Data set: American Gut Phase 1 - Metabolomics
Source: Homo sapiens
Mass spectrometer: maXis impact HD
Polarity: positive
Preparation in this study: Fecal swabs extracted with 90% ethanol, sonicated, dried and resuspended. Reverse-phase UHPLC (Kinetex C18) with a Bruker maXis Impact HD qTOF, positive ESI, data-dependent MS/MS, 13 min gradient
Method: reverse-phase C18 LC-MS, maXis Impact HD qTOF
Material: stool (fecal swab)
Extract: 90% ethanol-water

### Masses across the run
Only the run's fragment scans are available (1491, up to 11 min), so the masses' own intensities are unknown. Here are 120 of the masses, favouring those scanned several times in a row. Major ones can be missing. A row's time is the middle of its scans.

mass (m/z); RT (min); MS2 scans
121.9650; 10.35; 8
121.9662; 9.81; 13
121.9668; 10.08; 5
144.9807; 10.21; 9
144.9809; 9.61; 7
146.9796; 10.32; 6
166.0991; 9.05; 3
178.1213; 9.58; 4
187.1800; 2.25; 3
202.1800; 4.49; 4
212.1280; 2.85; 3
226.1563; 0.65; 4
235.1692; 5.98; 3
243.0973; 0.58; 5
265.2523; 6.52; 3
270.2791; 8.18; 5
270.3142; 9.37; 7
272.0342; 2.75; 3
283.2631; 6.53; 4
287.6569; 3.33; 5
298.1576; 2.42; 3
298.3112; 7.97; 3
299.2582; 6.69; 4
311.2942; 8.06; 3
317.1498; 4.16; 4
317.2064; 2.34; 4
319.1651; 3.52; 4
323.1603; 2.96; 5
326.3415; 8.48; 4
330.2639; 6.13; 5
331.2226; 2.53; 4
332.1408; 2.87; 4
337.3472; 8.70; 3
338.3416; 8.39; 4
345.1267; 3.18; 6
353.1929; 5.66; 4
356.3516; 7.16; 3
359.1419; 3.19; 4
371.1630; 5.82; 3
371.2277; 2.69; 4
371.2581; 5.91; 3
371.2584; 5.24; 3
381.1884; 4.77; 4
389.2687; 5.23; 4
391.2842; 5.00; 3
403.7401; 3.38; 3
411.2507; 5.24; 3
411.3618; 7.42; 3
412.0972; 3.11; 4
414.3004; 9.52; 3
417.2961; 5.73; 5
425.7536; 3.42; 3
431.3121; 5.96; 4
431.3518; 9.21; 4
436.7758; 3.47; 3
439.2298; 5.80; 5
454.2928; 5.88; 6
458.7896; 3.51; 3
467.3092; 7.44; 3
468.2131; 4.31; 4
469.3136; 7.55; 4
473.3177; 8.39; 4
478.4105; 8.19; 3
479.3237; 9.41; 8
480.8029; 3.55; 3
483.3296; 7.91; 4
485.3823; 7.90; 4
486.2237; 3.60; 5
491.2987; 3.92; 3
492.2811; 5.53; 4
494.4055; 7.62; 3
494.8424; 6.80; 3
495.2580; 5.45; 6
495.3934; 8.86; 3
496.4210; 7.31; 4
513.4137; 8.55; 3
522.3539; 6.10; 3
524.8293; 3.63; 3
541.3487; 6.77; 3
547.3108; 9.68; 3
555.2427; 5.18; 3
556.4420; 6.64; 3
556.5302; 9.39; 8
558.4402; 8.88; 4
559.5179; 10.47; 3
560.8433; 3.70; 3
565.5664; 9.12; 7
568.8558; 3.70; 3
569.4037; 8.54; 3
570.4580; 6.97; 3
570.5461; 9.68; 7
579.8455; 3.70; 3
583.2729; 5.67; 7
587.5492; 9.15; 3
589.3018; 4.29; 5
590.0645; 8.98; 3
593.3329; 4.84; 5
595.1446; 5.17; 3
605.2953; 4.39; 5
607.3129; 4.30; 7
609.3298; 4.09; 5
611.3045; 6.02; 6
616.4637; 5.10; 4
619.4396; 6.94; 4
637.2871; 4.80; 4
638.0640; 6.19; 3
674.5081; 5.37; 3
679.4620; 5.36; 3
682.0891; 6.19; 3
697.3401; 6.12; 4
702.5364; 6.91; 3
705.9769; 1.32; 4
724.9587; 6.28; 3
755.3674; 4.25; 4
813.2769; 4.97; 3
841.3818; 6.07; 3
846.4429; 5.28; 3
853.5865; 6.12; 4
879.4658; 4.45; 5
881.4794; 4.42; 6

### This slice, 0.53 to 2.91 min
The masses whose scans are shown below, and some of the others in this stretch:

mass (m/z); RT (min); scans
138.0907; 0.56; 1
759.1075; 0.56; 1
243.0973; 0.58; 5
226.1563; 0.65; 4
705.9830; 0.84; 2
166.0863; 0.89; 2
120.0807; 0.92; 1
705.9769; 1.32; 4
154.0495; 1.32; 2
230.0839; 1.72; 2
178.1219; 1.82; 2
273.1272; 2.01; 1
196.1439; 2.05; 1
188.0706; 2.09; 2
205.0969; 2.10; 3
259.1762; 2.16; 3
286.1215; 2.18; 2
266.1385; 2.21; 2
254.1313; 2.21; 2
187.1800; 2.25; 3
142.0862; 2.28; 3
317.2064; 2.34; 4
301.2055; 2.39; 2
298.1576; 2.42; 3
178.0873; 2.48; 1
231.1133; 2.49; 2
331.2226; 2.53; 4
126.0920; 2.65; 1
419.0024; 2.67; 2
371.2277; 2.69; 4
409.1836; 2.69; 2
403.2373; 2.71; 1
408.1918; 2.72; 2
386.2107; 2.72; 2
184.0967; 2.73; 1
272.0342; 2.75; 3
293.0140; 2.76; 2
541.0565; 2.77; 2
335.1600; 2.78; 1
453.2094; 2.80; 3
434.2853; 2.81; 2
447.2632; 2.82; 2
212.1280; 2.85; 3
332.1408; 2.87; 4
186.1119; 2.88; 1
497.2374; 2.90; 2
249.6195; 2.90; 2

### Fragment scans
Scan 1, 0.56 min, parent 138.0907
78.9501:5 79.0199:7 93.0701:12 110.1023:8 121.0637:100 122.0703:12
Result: The ion is C8H12NO+.
Assigned peaks: 121.0637 = C8H9O+ loss of NH3; 93.0701 = C7H9+ loss of CH3NO

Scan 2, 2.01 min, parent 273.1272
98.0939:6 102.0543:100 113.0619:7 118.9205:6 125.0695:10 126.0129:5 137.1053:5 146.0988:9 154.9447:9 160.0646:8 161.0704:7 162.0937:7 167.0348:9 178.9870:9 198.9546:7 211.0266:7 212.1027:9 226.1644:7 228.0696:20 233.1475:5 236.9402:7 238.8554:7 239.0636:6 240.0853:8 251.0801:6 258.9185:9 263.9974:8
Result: Tentative composition C12H21N2O3S+.
Assigned peaks: 228.0696 = C10H14NO3S+ loss of C2H7N; 162.0937 = C7H16NOS+; 161.0704 = C9H9N2O+; 146.0988 = C7H16NS+; 102.0543 = C4H8NO2+

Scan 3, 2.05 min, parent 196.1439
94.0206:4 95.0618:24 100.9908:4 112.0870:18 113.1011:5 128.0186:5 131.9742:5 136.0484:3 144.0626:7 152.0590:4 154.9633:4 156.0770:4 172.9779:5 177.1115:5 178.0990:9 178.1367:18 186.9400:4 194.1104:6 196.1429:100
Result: Likely formula C10H17N3O ([M+H]+, ion C10H18N3O+).

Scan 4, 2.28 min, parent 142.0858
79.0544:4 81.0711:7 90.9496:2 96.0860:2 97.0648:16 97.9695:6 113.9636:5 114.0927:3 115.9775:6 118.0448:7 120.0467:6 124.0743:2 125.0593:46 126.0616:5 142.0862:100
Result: The ion is C7H12NO2+.
Assigned peaks: 142.0862 = C7H12NO2+ precursor; 125.0593 = C7H9O2+ loss of NH3; 97.0648 = C6H9O+ loss of CH3NO; 79.0544 = C6H7+ loss of CH5NO2

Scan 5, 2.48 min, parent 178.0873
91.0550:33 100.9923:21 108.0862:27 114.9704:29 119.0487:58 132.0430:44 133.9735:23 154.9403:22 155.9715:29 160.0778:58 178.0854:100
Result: Tentative composition C10H12NO2+. This scan alone may not settle the call.

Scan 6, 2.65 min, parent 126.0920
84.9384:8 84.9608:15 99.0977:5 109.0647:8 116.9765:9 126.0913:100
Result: Tentative composition C7H12NO+. This scan alone may not settle the call.

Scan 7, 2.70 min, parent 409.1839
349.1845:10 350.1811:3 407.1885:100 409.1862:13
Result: The ion is C16H34KO9+. Another ion of the same compound would help confirm this. Much of the strong signal is not assigned to this ion.

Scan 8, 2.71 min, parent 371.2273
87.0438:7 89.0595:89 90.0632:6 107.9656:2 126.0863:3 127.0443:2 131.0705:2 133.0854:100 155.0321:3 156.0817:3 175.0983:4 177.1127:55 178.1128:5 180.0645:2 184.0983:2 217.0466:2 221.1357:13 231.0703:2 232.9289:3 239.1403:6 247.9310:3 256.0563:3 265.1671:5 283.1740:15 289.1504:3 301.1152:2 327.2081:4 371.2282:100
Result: Likely Octaethylene glycol, OCCOCCOCCOCCOCCOCCOCCOCCO (C16H34O9, [M+H]+). Likely class: Organooxygen compounds.
Assigned peaks: 371.2282 = C16H35O9+ precursor; 283.1740 = C12H27O7+ from *OCCOCCOCCOCCOCCOCCO; 177.1127 = C8H17O4+ from *CCOCCOCCOCCO; 133.0854 = C6H13O3+ from *CCOCCOCCO; 89.0595 = C4H9O2+ from *CCOCCO; 87.0438 = C4H7O2+
Structure candidates for C16H34O9 [M+H]+, most likely first: Octaethylene glycol, OCCOCCOCCOCCOCCOCCOCCOCCO (0.88); other (0.12)

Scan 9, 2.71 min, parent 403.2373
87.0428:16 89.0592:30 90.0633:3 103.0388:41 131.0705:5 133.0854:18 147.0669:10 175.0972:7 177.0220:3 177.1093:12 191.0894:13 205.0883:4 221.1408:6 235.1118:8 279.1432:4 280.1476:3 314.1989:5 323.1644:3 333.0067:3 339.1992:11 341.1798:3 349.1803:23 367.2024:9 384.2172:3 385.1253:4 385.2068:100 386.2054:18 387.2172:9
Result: Probably not a sample metabolite as such: magnesium adduct ion, MgC14H36N4O6Na+.

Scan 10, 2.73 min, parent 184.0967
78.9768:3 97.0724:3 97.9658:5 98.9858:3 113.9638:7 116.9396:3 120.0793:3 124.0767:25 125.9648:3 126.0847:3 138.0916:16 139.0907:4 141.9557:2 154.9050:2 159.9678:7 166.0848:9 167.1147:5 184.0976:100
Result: Likely formula C9H13NO3 ([M+H]+, ion C9H14NO3+).

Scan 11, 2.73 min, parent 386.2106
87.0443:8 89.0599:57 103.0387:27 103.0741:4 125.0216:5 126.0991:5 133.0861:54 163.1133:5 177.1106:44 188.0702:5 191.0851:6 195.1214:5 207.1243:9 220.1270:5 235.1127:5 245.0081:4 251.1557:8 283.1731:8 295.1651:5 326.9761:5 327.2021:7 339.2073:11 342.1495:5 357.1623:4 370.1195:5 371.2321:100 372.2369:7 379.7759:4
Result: Probably not a sample metabolite as such: magnesium adduct ion, MgC13H34N2O9+. This scan alone may not settle the call.

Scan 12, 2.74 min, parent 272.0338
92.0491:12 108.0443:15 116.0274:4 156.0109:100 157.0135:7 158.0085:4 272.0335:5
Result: [M+H]+ of C9H10N4O2S2; best candidate, uncertain: sulfamethizole, Cc1nnc(NS(=O)(=O)c2ccc(N)cc2)s1. What was isolated is the M+1 isotope of that ion.

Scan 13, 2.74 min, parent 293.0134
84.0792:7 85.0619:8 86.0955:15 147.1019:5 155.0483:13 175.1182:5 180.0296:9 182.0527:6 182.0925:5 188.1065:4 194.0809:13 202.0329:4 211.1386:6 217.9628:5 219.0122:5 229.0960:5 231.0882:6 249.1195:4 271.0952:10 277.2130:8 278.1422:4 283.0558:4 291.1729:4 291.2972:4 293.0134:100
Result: Mass differences fit C2H2O3 to 219.0122. Small ions: 86.0955 C5H12N+.

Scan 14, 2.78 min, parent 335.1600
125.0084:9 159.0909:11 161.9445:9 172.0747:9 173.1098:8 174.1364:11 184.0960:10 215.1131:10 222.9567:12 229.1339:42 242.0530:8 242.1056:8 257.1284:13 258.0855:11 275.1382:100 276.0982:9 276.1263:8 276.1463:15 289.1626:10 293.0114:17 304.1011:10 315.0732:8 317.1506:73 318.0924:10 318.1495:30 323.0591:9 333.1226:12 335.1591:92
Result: Tentative composition C17H23N2O5+.
Assigned peaks: 335.1591 = C17H23N2O5+ precursor; 317.1506 = C17H21N2O4+ loss of H2O; 276.1463 = C15H20N2O3+•; 275.1382 = C15H19N2O3+ loss of C2H4O2; 257.1284 = C15H17N2O2+ loss of C2H6O3; 229.1339 = C14H17N2O+; 184.0960 = C9H14NO3+; 172.0747 = C11H10NO+; 159.0909 = C10H11N2+

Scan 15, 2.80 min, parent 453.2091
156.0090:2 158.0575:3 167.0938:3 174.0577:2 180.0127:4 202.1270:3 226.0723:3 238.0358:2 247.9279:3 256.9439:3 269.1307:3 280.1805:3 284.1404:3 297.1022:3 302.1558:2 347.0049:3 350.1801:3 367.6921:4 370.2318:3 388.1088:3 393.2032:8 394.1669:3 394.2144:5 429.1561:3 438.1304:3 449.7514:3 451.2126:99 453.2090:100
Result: Tentative composition C24H31F2O6+. This scan alone may not settle the call.

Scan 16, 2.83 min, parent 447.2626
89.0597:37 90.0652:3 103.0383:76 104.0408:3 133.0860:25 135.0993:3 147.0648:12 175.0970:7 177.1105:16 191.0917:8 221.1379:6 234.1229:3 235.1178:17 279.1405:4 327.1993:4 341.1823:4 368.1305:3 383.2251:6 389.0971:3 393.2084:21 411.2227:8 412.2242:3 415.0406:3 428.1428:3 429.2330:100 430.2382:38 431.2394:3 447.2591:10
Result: Small ions: 133.0860 C6H13O3+, 103.0383 C4H7O3+, 89.0597 C4H9O2+.

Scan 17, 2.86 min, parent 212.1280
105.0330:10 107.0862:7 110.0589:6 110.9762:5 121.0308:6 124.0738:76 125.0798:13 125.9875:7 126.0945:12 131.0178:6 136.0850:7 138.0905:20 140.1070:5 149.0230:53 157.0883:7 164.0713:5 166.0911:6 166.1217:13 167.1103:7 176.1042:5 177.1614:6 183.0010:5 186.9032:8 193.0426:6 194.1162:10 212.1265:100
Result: Tentative composition C11H18NO3+.

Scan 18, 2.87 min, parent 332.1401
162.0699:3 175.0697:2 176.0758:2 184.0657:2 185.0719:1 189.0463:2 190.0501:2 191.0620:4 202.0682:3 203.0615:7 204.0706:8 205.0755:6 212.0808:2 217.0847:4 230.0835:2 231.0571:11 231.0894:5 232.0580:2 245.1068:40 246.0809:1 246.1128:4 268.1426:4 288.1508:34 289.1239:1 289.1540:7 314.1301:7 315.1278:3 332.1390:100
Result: Likely formula C17H18FN3O3 ([M+H]+, ion C17H19FN3O3+). Likely class: Quinolines and derivatives.
Assigned peaks: 332.1390 = C17H19FN3O3+ precursor; 314.1301 = C17H17FN3O2+ loss of H2O; 288.1508 = C16H19FN3O+ loss of CO2; 268.1426 = C16H18N3O+ loss of CHFO2; 231.0894 = C13H13NO3+•; 231.0571 = C12H8FN2O2+; 217.0847 = C13H13O3+; 203.0615 = C11H8FN2O+; 191.0620 = C10H8FN2O+; 189.0463 = C10H6FN2O+

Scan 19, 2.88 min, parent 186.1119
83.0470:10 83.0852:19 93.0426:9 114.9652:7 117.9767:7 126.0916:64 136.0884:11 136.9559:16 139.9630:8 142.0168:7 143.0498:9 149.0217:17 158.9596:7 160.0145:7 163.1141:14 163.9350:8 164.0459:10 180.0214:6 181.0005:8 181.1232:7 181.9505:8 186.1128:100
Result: Likely formula C9H15NO3 ([M+H]+, ion C9H16NO3+).

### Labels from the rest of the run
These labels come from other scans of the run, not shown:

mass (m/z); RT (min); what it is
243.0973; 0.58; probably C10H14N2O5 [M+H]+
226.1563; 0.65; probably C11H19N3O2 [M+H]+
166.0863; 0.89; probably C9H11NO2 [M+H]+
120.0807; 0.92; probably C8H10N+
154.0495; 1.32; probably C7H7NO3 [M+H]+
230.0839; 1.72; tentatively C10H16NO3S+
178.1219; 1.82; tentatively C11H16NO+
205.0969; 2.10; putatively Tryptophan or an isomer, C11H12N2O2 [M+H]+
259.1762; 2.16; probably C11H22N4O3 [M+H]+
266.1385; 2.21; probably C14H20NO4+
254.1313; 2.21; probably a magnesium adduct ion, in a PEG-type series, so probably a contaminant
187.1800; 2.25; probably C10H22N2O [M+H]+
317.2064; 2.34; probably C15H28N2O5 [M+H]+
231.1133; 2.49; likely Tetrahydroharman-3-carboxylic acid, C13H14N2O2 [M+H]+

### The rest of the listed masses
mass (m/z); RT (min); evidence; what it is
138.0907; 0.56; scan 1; C8H12NO+
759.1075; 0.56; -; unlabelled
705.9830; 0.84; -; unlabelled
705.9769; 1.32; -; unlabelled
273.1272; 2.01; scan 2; tentatively C12H21N2O3S+
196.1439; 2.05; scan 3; probably C10H17N3O [M+H]+
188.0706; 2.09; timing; probably [M+H-NH3]+ of the molecule that gives 205.0969 (putatively Tryptophan or an isomer)
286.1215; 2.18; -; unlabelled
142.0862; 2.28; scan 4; C7H12NO2+
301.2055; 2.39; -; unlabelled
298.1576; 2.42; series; likely a PEG-type polymer or detergent, one of a series 44.026 Da apart in neutral mass
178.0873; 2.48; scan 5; tentatively C10H12NO2+
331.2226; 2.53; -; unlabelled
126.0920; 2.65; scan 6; tentatively C7H12NO+
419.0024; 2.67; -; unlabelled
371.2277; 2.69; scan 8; likely Octaethylene glycol, C16H34O9 [M+H]+, usually a lab contaminant
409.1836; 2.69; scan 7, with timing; probably [M+K]+ of the molecule that gives 371.2277 (likely Octaethylene glycol), usually a lab contaminant
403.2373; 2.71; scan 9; probably a magnesium adduct ion, in a PEG-type series, so probably a contaminant
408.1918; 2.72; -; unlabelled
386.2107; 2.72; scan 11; probably a magnesium adduct ion, in a PEG-type series, so probably a contaminant
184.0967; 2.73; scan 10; probably C9H13NO3 [M+H]+
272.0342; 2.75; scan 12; perhaps an isotope peak of C9H11N4O2S2+
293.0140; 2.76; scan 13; unlabelled
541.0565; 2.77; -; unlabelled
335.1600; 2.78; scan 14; tentatively C17H23N2O5+
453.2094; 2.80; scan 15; tentatively C24H31F2O6+
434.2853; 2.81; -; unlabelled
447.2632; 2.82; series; likely a PEG-type polymer or detergent, one of a series 44.026 Da apart in neutral mass
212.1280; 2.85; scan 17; tentatively C11H18NO3+
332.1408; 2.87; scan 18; probably C17H18FN3O3 [M+H]+
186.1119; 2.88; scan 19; probably C9H15NO3 [M+H]+
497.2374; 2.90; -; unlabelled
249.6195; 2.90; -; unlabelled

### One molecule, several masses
- At 2.10 min, 2 masses probably come from one molecule, putatively Tryptophan or an isomer (C11H12N2O2): 205.0969 [M+H]+ and 188.0706 [M+H-NH3]+.
- At 2.69 min, 2 masses probably come from one molecule, likely Octaethylene glycol (C16H34O9), usually a lab contaminant: 371.2277 [M+H]+ and 409.1836 [M+K]+.